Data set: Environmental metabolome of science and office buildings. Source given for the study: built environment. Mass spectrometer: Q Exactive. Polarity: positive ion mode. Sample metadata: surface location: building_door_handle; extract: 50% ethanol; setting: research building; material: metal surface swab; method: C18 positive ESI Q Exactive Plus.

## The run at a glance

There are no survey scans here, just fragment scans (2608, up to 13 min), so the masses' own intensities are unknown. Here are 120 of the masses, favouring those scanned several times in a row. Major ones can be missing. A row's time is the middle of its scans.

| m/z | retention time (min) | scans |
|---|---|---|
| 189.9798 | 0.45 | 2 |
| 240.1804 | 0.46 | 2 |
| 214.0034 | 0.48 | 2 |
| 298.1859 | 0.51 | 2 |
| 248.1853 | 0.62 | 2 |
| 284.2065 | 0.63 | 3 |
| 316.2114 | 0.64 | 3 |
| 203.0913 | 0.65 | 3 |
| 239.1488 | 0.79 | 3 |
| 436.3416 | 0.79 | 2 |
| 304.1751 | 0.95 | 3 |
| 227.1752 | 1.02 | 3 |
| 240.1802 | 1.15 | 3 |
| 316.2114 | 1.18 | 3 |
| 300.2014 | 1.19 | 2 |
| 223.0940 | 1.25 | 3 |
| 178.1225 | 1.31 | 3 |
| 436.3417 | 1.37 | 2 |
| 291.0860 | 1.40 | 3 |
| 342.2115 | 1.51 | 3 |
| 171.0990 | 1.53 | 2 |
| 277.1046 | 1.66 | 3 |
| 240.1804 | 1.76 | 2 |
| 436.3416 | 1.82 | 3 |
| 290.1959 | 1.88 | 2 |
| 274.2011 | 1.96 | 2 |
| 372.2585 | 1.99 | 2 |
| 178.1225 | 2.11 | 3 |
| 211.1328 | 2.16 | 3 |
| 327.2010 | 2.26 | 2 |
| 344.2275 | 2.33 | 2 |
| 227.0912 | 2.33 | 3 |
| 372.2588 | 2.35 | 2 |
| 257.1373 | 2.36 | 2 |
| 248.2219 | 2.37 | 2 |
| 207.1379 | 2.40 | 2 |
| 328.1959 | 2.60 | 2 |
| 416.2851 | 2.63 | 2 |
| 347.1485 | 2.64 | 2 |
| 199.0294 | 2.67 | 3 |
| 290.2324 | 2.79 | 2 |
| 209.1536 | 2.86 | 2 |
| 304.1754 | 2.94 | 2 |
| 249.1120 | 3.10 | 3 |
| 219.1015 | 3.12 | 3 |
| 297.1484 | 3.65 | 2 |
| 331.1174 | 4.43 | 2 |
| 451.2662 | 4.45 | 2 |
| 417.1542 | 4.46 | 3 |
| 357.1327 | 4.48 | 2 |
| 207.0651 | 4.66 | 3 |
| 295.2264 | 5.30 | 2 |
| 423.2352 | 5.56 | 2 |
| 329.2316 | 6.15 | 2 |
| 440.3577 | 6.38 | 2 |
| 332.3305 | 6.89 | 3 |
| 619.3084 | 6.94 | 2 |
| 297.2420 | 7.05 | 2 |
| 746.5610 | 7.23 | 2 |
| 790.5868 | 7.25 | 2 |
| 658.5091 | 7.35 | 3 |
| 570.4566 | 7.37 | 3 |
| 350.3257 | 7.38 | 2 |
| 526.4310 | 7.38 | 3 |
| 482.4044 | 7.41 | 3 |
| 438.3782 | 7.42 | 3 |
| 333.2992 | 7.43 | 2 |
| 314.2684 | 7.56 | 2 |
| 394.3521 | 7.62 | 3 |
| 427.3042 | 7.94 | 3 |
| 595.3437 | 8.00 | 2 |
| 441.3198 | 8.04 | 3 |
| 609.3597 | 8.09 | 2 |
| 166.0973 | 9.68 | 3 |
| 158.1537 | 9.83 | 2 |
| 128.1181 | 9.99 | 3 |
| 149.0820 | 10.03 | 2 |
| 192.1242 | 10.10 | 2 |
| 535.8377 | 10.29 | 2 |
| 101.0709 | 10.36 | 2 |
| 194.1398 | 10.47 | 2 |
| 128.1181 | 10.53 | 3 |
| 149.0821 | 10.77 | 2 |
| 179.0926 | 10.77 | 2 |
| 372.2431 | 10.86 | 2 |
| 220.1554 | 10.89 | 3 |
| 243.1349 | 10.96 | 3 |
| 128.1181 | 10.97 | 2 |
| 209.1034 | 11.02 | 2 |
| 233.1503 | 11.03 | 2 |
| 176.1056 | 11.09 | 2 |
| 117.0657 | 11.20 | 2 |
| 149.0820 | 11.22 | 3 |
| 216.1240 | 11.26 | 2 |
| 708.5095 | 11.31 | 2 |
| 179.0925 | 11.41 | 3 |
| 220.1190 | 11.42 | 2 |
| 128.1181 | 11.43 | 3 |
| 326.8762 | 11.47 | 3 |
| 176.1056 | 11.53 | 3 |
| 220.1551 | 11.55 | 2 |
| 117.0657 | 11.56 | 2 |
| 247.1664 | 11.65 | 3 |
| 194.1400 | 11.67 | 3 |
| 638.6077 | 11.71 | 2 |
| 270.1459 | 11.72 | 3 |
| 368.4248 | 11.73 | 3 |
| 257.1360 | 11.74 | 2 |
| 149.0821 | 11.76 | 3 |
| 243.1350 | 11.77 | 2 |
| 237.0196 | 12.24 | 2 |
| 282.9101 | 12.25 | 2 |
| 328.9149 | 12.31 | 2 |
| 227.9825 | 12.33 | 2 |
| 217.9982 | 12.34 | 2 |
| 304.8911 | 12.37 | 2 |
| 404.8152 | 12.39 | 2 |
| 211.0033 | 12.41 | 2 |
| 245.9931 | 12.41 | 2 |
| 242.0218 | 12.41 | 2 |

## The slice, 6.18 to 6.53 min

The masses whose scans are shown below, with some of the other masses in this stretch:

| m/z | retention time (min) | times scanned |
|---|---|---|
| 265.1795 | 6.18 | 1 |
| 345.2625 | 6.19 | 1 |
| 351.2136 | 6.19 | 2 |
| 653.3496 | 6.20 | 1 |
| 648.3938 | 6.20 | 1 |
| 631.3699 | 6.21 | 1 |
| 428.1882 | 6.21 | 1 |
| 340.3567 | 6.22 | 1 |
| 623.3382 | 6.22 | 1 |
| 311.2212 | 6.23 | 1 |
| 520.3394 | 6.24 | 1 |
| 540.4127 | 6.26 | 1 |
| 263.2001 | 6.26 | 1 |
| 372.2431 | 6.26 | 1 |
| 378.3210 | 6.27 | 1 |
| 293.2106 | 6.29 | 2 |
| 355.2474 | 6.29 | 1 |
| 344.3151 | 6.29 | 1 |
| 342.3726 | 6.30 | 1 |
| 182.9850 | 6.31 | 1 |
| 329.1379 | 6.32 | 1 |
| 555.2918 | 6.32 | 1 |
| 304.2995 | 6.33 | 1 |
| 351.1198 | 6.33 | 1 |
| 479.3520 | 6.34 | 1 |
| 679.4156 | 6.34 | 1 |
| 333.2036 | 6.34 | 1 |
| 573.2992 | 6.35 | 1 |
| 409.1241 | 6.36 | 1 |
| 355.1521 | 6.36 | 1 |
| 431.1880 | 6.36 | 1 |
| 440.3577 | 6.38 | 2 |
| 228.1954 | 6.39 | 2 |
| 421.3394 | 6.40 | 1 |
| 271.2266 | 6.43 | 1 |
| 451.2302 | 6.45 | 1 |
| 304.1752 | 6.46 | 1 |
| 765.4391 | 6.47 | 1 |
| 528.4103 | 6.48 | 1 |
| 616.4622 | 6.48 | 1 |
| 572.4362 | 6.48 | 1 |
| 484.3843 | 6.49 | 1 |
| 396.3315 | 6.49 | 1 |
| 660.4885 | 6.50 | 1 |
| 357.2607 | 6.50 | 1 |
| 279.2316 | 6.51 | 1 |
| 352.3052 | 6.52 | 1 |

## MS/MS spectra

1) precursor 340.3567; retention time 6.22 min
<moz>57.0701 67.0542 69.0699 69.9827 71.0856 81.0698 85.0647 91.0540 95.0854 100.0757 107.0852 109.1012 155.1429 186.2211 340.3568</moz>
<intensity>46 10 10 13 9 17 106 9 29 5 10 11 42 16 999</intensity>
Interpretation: Ion C22H46NO+, likely [M]+ of C22H46NO; structure open.
Peaks:
  57.0701 C4H9+
  67.0542 C5H7+
  69.0699 C5H9+
  71.0856 C5H11+
  81.0698 C6H9+
  85.0647 C5H9O+
  95.0854 C7H11+
  100.0757 C5H10NO+
  107.0852 C8H11+
  109.1012 C8H13+
  155.1429 C10H19O+
  186.2211 C12H28N+
  340.3568 C22H46NO+ (precursor)

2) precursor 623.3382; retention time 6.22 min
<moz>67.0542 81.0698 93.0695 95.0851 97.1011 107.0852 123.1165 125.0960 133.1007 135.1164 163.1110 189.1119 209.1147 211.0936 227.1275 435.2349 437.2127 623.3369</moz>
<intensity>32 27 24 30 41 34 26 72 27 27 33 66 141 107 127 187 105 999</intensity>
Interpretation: Ion C31H52NaO11+, likely [M+Na]+ of C31H52O11; structure open.
Peaks:
  67.0542 C5H7+
  81.0698 C6H9+
  93.0695 C7H9+
  95.0851 C7H11+
  97.1011 C7H13+
  107.0852 C8H11+
  123.1165 C9H15+
  125.0960 C8H13O+
  133.1007 C10H13+
  135.1164 C10H15+
  163.1110 C11H15O+
  189.1119 C9H17O4+
  209.1147 C10H18NaO3+
  211.0936 C9H16NaO4+
  227.1275 C12H19O4+
  435.2349 C22H36NaO7+
  437.2127 C21H34NaO8+
  623.3369 C31H52NaO11+ (precursor)

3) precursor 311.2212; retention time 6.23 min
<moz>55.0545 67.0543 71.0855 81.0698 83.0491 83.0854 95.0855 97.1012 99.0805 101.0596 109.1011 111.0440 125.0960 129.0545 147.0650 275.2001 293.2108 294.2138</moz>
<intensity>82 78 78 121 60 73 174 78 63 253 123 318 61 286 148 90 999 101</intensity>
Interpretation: Composition C18H31O4+; not identified further.
Peaks:
  55.0545 C4H7+
  67.0543 C5H7+
  71.0855 C5H11+
  81.0698 C6H9+
  83.0491 C5H7O+
  83.0854 C6H11+
  95.0855 C7H11+
  97.1012 C7H13+
  99.0805 C6H11O+
  101.0596 C5H9O2+
  109.1011 C8H13+
  111.0440 C6H7O2+
  125.0960 C8H13O+
  129.0545 C6H9O3+
  147.0650 C6H11O4+
  275.2001 C18H27O2+
  293.2108 C18H29O3+

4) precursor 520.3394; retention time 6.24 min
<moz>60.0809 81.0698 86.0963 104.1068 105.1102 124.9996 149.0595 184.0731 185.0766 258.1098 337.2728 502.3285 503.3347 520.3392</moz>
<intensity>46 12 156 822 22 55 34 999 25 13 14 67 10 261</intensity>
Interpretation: Level 3: LPC 18:2 | C26H50NO7P | [M+H]+.
Peaks:
  60.0809 C3H10N+
  86.0963 C5H12N+
  104.1068 C5H14NO+
  124.9996 C2H6O4P+
  184.0731 C5H15NO4P+
  502.3285 C26H49NO6P+
  520.3392 C26H51NO7P+ (precursor)

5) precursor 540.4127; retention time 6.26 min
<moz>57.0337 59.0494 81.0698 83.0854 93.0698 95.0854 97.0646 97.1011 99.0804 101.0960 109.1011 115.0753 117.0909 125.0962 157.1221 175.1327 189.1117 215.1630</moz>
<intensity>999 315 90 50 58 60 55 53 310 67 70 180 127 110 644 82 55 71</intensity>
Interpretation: Ion C27H58NO9+, likely [M+NH4]+ of C27H54O9; structure open. Likely class: Organooxygen compounds. A better scan would help confirm this.
Candidates for C27H54O9 [M+NH4]+, with the chance of each:
  C=CCOCC(C)OCC(C)OCC(C)OCC(C)OCC(C)OCC(C)OCC(C)OCC(C)O (in silico), p=0.16
  none of these, p=0.84
Peaks:
  57.0337 C3H5O+
  59.0494 C3H7O+
  81.0698 C6H9+
  83.0854 C6H11+
  93.0698 C7H9+
  95.0854 C7H11+
  97.0646 C6H9O+
  97.1011 C7H13+
  99.0804 C6H11O+
  101.0960 C6H13O+
  109.1011 C8H13+
  115.0753 C6H11O2+
  117.0909 C6H13O2+
  125.0962 C8H13O+
  157.1221 C9H17O2+
  175.1327 C9H19O3+
  189.1117 C9H17O4+
  215.1630 C12H23O3+

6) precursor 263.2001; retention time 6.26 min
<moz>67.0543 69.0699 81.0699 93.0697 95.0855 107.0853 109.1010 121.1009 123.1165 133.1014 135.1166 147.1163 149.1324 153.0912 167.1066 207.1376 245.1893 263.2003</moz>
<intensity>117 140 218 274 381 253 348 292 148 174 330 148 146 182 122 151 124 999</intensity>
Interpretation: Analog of b-Caryophyllene oxide (C=C1CCC2OC2(C)CCC2C1CC2(C)C); mass difference +42.0106, +C2H2O. Formula C17H26O2, [M+H]+. Reads as an acetyl group added. The link is tentative.
Peaks:
  67.0543 C5H7+
  69.0699 C5H9+
  81.0699 C6H9+
  93.0697 C7H9+
  95.0855 C7H11+
  107.0853 C8H11+
  109.1010 C8H13+
  121.1009 C9H13+
  123.1165 C9H15+
  133.1014 C10H13+
  135.1166 C10H15+
  147.1163 C11H15+
  149.1324 C11H17+
  153.0912 C9H13O2+
  167.1066 C10H15O2+
  207.1376 C13H19O2+
  245.1893 C17H25O+
  263.2003 C17H27O2+ (precursor)

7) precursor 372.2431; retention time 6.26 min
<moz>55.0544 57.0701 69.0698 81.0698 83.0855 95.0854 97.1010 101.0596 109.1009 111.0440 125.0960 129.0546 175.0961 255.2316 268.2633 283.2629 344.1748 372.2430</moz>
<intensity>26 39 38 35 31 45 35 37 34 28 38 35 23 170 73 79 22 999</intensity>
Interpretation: Low-mass fragments fit 129.0546 C6H9O3+, 125.0960 C8H13O+, 111.0440 C6H7O2+, 109.1009 C8H13+, 101.0596 C5H9O2+, 97.1010 C7H13+, 95.0854 C7H11+, 83.0855 C6H11+, 81.0698 C6H9+, 69.0698 C5H9+, 57.0701 C4H9+, 55.0544 C4H7+.

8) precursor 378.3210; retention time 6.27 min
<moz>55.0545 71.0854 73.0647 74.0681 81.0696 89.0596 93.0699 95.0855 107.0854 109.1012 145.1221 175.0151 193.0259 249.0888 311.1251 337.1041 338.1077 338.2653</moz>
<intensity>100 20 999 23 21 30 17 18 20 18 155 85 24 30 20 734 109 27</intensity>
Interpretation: Best ion formula, uncertain: C20H44NO5+.
Peaks:
  55.0545 C4H7+
  73.0647 C4H9O+
  145.1221 C8H17O2+

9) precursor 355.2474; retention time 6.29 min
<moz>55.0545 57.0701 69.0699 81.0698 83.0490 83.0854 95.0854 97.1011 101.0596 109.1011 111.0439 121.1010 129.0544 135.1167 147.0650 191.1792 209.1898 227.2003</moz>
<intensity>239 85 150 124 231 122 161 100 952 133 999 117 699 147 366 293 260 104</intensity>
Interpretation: Level 3: related to the [M+H-H2O]+ ion of 6,15-diketo-13,14-dihydroprostaglandinf1alpha, CCCCCC(=O)CCC1C(O)CC(O)C1CC(=O)CCCCC(=O)O, with +H2 (+2.0157 Da). That gives C20H35O5+. The link is tentative.
Peaks:
  55.0545 C4H7+
  57.0701 C4H9+
  69.0699 C5H9+
  81.0698 C6H9+
  83.0490 C5H7O+
  83.0854 C6H11+
  95.0854 C7H11+
  97.1011 C7H13+
  101.0596 C5H9O2+
  109.1011 C8H13+
  111.0439 C6H7O2+
  121.1010 C9H13+
  129.0544 C6H9O3+
  135.1167 C10H15+
  147.0650 C6H11O4+
  191.1792 C14H23+
  209.1898 C14H25O+

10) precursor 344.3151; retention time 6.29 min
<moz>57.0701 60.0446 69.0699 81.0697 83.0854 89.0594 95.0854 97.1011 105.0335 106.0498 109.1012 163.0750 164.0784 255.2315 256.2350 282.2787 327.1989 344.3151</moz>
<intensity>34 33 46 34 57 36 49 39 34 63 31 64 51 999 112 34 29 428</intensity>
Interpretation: Ion C20H42NO3+, likely [M]+ of C20H42NO3; structure open.
Candidates for C20H42NO3 [M]+, with the chance of each:
  CCCCCCCCCCCCCC(=O)OCC[N+](C)(C)CCO (in silico), p=0.13
  none of these, p=0.87
Peaks:
  69.0699 C5H9+
  83.0854 C6H11+
  95.0854 C7H11+
  106.0498 C3H8NO3+
  255.2315 C16H31O2+
  344.3151 C20H42NO3+ (precursor)

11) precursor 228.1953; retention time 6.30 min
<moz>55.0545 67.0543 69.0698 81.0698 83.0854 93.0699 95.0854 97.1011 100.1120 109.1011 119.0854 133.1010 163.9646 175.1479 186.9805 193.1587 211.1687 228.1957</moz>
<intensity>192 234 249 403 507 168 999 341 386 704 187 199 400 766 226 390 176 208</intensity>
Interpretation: Composition C13H26NO2+; not identified further. Likely class: Fatty Acyls.
Peaks:
  55.0545 C4H7+
  67.0543 C5H7+
  69.0698 C5H9+
  81.0698 C6H9+
  83.0854 C6H11+
  93.0699 C7H9+
  95.0854 C7H11+
  97.1011 C7H13+
  100.1120 C6H14N+
  109.1011 C8H13+
  119.0854 C9H11+
  133.1010 C10H13+
  175.1479 C13H19+
  193.1587 C13H21O+
  211.1687 C13H23O2+
  228.1957 C13H26NO2+ (precursor)

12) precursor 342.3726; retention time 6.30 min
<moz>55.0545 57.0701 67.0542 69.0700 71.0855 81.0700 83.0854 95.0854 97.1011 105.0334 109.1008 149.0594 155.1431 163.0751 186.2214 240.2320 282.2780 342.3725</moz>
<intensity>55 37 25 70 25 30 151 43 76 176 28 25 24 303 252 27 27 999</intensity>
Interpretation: Best ion formula, uncertain: C22H48NO+. A better scan would help confirm this.
Candidates for C22H48NO [M]+, with the chance of each:
  CCCCCCCCCC[N+](C)(C)CCCCCCCCCCO (in silico), p=0.12
  none of these, p=0.88
Peaks:
  55.0545 C4H7+
  57.0701 C4H9+
  67.0542 C5H7+
  69.0700 C5H9+
  71.0855 C5H11+
  81.0700 C6H9+
  83.0854 C6H11+
  95.0854 C7H11+
  97.1011 C7H13+
  109.1008 C8H13+
  155.1431 C10H19O+
  186.2214 C12H28N+
  342.3725 C22H48NO+ (precursor)

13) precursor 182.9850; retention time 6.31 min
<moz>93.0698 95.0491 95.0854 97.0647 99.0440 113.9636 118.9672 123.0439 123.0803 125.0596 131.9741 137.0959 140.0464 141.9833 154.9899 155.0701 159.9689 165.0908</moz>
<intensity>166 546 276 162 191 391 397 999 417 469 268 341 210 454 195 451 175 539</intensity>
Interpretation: Reads as inorganic or metal-containing ion. A better scan would help confirm this.

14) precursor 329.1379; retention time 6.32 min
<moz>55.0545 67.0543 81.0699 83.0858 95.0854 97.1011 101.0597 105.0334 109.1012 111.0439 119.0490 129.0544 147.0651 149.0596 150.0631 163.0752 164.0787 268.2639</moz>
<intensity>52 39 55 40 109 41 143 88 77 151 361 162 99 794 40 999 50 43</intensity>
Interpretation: [M+H]+ of C19H20O5; best candidate, uncertain: 2-(2-benzoyloxyethoxy)ethyl 4-methylbenzoate, Cc1ccc(C(=O)OCCOCCOC(=O)c2ccccc2)cc1. Likely class: Benzene and substituted derivatives.
Candidates for C19H20O5 [M+H]+, with the chance of each:
  2-(2-benzoyloxyethoxy)ethyl 4-methylbenzoate, Cc1ccc(C(=O)OCCOCCOC(=O)c2ccccc2)cc1, p=0.58
  none of these, p=0.42
Peaks:
  55.0545 C4H7+
  81.0699 C6H9+
  83.0858 C6H11+
  95.0854 C7H11+
  97.1011 C7H13+
  101.0597 C5H9O2+
  105.0334 C7H5O+
  109.1012 C8H13+
  111.0439 C6H7O2+
  119.0490 C8H7O+
  129.0544 C6H9O3+
  147.0651 C6H11O4+
  149.0596 C9H9O2+
  163.0752 C10H11O2+

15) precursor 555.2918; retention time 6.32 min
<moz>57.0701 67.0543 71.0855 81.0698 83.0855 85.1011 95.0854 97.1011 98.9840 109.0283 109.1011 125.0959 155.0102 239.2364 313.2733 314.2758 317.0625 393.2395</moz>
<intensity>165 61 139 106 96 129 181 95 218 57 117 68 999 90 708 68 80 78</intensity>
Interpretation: Probably LPI 16:0, C25H49O12P, as [M+H-H2O]+.
Peaks:
  57.0701 C4H9+
  67.0543 C5H7+
  71.0855 C5H11+
  81.0698 C6H9+
  83.0855 C6H11+
  85.1011 C6H13+
  95.0854 C7H11+
  97.1011 C7H13+
  98.9840 H4O4P+
  109.0283 C6H5O2+
  109.1011 C8H13+
  125.0959 C8H13O+
  155.0102 C3H8O5P+
  239.2364 C16H31O+
  313.2733 C19H37O3+
  317.0625 C9H18O10P+
  393.2395 C19H38O6P+

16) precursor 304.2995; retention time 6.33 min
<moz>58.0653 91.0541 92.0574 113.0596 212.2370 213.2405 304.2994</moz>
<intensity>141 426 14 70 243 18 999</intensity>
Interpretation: Benzododecinium, CCCCCCCCCCCC[N+](C)(C)Cc1ccccc1 or a close isomer (C21H38N, [M]+). Likely class: Benzene and substituted derivatives.
Candidates for C21H38N [M]+, with the chance of each:
  Benzododecinium, CCCCCCCCCCCC[N+](C)(C)Cc1ccccc1, p=0.49
  none of these, p=0.51
Peaks:
  58.0653 C3H8N+
  91.0541 C7H7+
  212.2370 C14H30N+
  304.2994 C21H38N+ (precursor)

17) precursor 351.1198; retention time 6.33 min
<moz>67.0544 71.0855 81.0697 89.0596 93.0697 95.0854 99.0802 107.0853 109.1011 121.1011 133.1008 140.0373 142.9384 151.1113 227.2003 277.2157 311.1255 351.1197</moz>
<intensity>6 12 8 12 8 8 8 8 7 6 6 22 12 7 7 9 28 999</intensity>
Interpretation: Elutes with scan 14, and the two masses fit one molecule, C19H20O5, as [M+H]+ there and [M+Na]+ here. [M+Na]+ of C19H20O5; best candidate, uncertain: 2-(2-benzoyloxyethoxy)ethyl 4-methylbenzoate, Cc1ccc(C(=O)OCCOCCOC(=O)c2ccccc2)cc1. Likely class: Benzene and substituted derivatives. Another ion of the same compound would help confirm this.
Peaks:
  67.0544 C5H7+
  71.0855 C5H11+
  81.0697 C6H9+
  93.0697 C7H9+
  95.0854 C7H11+
  99.0802 C6H11O+
  107.0853 C8H11+
  109.1011 C8H13+
  121.1011 C9H13+
  133.1008 C10H13+
  151.1113 C10H15O+
  351.1197 C19H20NaO5+ (precursor)

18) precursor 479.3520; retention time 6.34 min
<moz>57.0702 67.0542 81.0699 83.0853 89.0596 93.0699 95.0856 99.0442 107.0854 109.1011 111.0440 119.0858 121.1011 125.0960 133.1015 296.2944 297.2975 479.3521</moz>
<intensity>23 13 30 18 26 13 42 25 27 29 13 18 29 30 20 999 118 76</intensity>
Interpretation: Best ion formula, uncertain: C24H51N2O5S+.
Candidates for C24H50N2O5S [M+H]+, with the chance of each:
  CCCCCCCCCCCCCCCC(=O)NCCC[N+](C)(C)CC(O)CS(=O)(=O)[O-], p=0.44
  none of these, p=0.56
Peaks:
  95.0856 C7H11+
  296.2944 C19H38NO+
  479.3521 C24H51N2O5S+ (precursor)

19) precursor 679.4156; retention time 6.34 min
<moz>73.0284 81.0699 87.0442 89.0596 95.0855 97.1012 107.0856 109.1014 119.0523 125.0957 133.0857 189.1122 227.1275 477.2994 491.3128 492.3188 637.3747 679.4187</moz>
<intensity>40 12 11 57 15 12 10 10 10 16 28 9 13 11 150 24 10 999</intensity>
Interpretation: Formula candidates: C36H59N2O10+ 0.17; C39H60NaO8+ 0.10. Low-mass fragments fit 133.0857 C6H13O3+, 125.0957 C8H13O+, 109.1014 C8H13+, 107.0856 C8H11+, 97.1012 C7H13+, 95.0855 C7H11+, 89.0596 C4H9O2+, 87.0442 C4H7O2+, 81.0699 C6H9+, 73.0284 C3H5O2+.

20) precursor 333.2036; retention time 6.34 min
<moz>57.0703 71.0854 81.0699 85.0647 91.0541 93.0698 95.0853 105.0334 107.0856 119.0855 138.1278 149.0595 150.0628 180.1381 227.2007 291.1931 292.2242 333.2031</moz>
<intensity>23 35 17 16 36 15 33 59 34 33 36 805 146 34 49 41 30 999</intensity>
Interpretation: Best ion formula, uncertain: C18H30NaO4+. The call may need more than this one scan.
Peaks:
  71.0854 C5H11+
  91.0541 C7H7+
  95.0853 C7H11+
  105.0334 C7H5O+
  107.0856 C8H11+
  119.0855 C9H11+
  149.0595 C9H9O2+
  227.2007 C14H27O2+
  291.1931 C16H28NaO3+
  333.2031 C18H30NaO4+ (precursor)

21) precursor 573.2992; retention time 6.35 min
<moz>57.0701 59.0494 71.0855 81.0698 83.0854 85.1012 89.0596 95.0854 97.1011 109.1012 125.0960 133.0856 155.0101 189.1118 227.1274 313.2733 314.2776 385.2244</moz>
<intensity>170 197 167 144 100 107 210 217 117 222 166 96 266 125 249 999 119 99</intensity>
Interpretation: Low-mass fragments fit 133.0856 C6H13O3+, 125.0960 C8H13O+, 109.1012 C8H13+, 97.1011 C7H13+, 95.0854 C7H11+, 89.0596 C4H9O2+, 85.1012 C6H13+, 83.0854 C6H11+, 81.0698 C6H9+, 71.0855 C5H11+, 59.0494 C3H7O+, 57.0701 C4H9+.

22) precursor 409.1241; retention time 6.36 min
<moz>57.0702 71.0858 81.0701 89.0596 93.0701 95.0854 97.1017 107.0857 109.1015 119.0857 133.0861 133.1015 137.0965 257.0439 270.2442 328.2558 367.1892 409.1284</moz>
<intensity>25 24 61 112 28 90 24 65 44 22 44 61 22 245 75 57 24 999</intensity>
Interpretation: Formula candidates: C18H21N2O9+ 0.48. Low-mass fragments fit 137.0965 C9H13O+, 133.1015 C10H13+, 133.0861 C6H13O3+, 119.0857 C9H11+, 109.1015 C8H13+, 107.0857 C8H11+, 97.1017 C7H13+, 95.0854 C7H11+, 93.0701 C7H9+, 89.0596 C4H9O2+, 81.0701 C6H9+, 71.0858 C5H11+, 57.0702 C4H9+.

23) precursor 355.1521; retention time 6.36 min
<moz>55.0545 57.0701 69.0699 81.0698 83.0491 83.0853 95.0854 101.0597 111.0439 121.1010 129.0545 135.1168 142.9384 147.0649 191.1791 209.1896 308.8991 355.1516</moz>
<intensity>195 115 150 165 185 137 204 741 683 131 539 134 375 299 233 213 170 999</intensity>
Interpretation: Formula candidates: C21H23O5+ 0.13. Low-mass fragments fit 135.1168 C10H15+, 129.0545 C6H9O3+, 121.1010 C9H13+, 111.0439 C6H7O2+, 101.0597 C5H9O2+, 95.0854 C7H11+, 83.0853 C6H11+, 83.0491 C5H7O+, 81.0698 C6H9+, 69.0699 C5H9+, 57.0701 C4H9+, 55.0545 C4H7+.

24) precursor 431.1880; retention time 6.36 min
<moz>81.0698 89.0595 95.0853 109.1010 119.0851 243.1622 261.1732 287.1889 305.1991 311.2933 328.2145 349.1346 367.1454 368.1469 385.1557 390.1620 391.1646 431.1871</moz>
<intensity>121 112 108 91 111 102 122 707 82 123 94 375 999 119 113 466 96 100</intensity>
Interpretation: Low-mass fragments fit 119.0851 C9H11+, 109.1010 C8H13+, 95.0853 C7H11+, 89.0595 C4H9O2+, 81.0698 C6H9+.

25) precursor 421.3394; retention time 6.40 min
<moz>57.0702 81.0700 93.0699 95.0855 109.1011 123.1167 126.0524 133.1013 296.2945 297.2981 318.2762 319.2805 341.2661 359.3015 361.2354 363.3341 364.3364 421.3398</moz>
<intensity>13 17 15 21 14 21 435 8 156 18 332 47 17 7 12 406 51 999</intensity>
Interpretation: [M+Na]+ of C23H46N2O3; probably pendecamaine, CCCCCCCCCCCCCCCC(=O)NCCC[N+](C)(C)CC(=O)[O-] or a near isomer.
Peaks:
  95.0855 C7H11+
  123.1167 C9H15+
  126.0524 C4H9NNaO2+
  296.2945 C19H38NO+
  318.2762 C19H37NNaO+
  363.3341 C21H44N2NaO+
  421.3398 C23H46N2NaO3+ (precursor)

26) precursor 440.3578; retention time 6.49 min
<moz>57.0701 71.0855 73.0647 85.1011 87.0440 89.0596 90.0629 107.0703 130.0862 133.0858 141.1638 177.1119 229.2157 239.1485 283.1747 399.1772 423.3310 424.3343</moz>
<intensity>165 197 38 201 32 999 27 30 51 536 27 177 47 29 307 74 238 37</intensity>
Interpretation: Ion C22H50NO7+, likely [M+NH4]+ of C22H46O7; structure open. Likely class: Organooxygen compounds.
Candidates for C22H46O7 [M+NH4]+, with the chance of each:
  CCCCCCCCCCOCCOCCOCCOCCOCCOCCO, p=0.45
  CC(C)CCCCCCCOCCOCCOCCOCCOCCOCCO, p=0.06
  none of these, p=0.49
Peaks:
  57.0701 C4H9+
  71.0855 C5H11+
  85.1011 C6H13+
  89.0596 C4H9O2+
  133.0858 C6H13O3+
  177.1119 C8H17O4+
  229.2157 C14H29O2+
  283.1747 C12H27O7+
  423.3310 C22H47O7+

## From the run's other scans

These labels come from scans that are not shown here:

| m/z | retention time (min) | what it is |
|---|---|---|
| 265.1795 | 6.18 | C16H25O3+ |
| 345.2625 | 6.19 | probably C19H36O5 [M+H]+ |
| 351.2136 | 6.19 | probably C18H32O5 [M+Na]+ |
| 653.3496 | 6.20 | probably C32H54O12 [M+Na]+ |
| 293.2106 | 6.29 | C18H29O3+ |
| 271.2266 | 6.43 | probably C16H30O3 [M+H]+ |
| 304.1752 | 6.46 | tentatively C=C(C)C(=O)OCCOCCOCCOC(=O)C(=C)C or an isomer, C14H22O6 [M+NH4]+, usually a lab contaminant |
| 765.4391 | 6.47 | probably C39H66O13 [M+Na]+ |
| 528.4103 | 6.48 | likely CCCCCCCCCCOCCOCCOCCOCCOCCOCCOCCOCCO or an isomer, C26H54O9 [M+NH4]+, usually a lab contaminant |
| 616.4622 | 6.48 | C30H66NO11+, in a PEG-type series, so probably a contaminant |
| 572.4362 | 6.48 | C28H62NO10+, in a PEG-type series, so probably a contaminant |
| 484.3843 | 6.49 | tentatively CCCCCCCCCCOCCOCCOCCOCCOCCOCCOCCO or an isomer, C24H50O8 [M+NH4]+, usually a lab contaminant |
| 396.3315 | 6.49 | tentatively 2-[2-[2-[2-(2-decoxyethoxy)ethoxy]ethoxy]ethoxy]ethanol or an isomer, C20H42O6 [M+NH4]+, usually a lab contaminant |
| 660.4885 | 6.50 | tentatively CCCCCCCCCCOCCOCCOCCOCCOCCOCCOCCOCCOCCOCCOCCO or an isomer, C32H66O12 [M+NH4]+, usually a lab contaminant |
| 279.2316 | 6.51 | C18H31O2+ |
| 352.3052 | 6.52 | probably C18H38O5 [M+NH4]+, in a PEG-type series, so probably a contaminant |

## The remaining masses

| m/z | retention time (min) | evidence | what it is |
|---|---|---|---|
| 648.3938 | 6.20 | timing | probably [M+NH4]+ of the molecule that gives 653.3496 (C32H54O12) |
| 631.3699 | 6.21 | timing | probably [M+H]+ of the molecule that gives 653.3496 (C32H54O12) |
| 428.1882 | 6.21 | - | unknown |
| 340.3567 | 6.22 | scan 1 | probably C22H46NO [M]+ |
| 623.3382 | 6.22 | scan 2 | probably C31H52O11 [M+Na]+ |
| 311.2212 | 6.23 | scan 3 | C18H31O4+ |
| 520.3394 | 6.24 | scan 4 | LPC 18:2, C26H50NO7P [M+H]+ |
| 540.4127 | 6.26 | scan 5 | probably C27H54O9 [M+NH4]+ |
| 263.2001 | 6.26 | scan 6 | probably C17H26O2 [M+H]+ |
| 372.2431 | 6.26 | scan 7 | unknown |
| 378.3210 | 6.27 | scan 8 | tentatively C20H44NO5+ |
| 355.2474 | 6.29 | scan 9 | C20H35O5+ |
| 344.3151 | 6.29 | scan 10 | probably C20H42NO3 [M]+ |
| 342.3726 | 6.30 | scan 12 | tentatively C22H48NO+ |
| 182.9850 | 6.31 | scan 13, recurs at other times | probably an inorganic or metal-containing ion (perhaps background, or a peak's tail) |
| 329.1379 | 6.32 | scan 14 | tentatively 2-(2-benzoyloxyethoxy)ethyl 4-methylbenzoate, C19H20O5 [M+H]+, usually a lab contaminant |
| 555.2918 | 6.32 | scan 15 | likely LPI 16:0, C25H49O12P [M+H-H2O]+ |
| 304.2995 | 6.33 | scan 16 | Benzododecinium or an isomer, C21H38N [M]+, usually a lab contaminant |
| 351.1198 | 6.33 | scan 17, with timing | probably [M+Na]+ of the molecule that gives 329.1379 (tentatively 2-(2-benzoyloxyethoxy)ethyl 4-methylbenzoate), usually a lab contaminant |
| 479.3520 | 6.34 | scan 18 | tentatively C24H51N2O5S+ |
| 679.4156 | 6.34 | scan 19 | unknown |
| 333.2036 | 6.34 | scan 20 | tentatively C18H30NaO4+ |
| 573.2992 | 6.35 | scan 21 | unknown |
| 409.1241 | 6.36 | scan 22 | unknown |
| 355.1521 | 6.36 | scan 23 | unknown |
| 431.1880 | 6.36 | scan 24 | unknown |
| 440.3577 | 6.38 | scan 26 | probably C22H46O7 [M+NH4]+, in a PEG-type series, so probably a contaminant |
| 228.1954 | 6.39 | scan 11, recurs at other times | C13H26NO2+ (perhaps background, or a peak's tail) |
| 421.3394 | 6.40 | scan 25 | likely pendecamaine or an isomer, C23H46N2O3 [M+Na]+, usually a lab contaminant |
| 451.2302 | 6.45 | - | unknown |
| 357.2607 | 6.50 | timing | probably [M+Na]+ of the molecule that gives 352.3052 (C18H38O5), in a PEG-type series, so probably a contaminant |

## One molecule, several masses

- At 6.20 min, 3 masses probably come from one molecule, C32H54O12: 653.3496 [M+Na]+, 631.3699 [M+H]+ and 648.3938 [M+NH4]+.
- At 6.32 min, 2 masses probably come from one molecule, tentatively 2-(2-benzoyloxyethoxy)ethyl 4-methylbenzoate (C19H20O5), usually a lab contaminant: 329.1379 [M+H]+ and 351.1198 [M+Na]+.
- At 6.52 min, 2 masses probably come from one molecule, C18H38O5, in a PEG-type series, so probably a contaminant: 352.3052 [M+NH4]+ and 357.2607 [M+Na]+.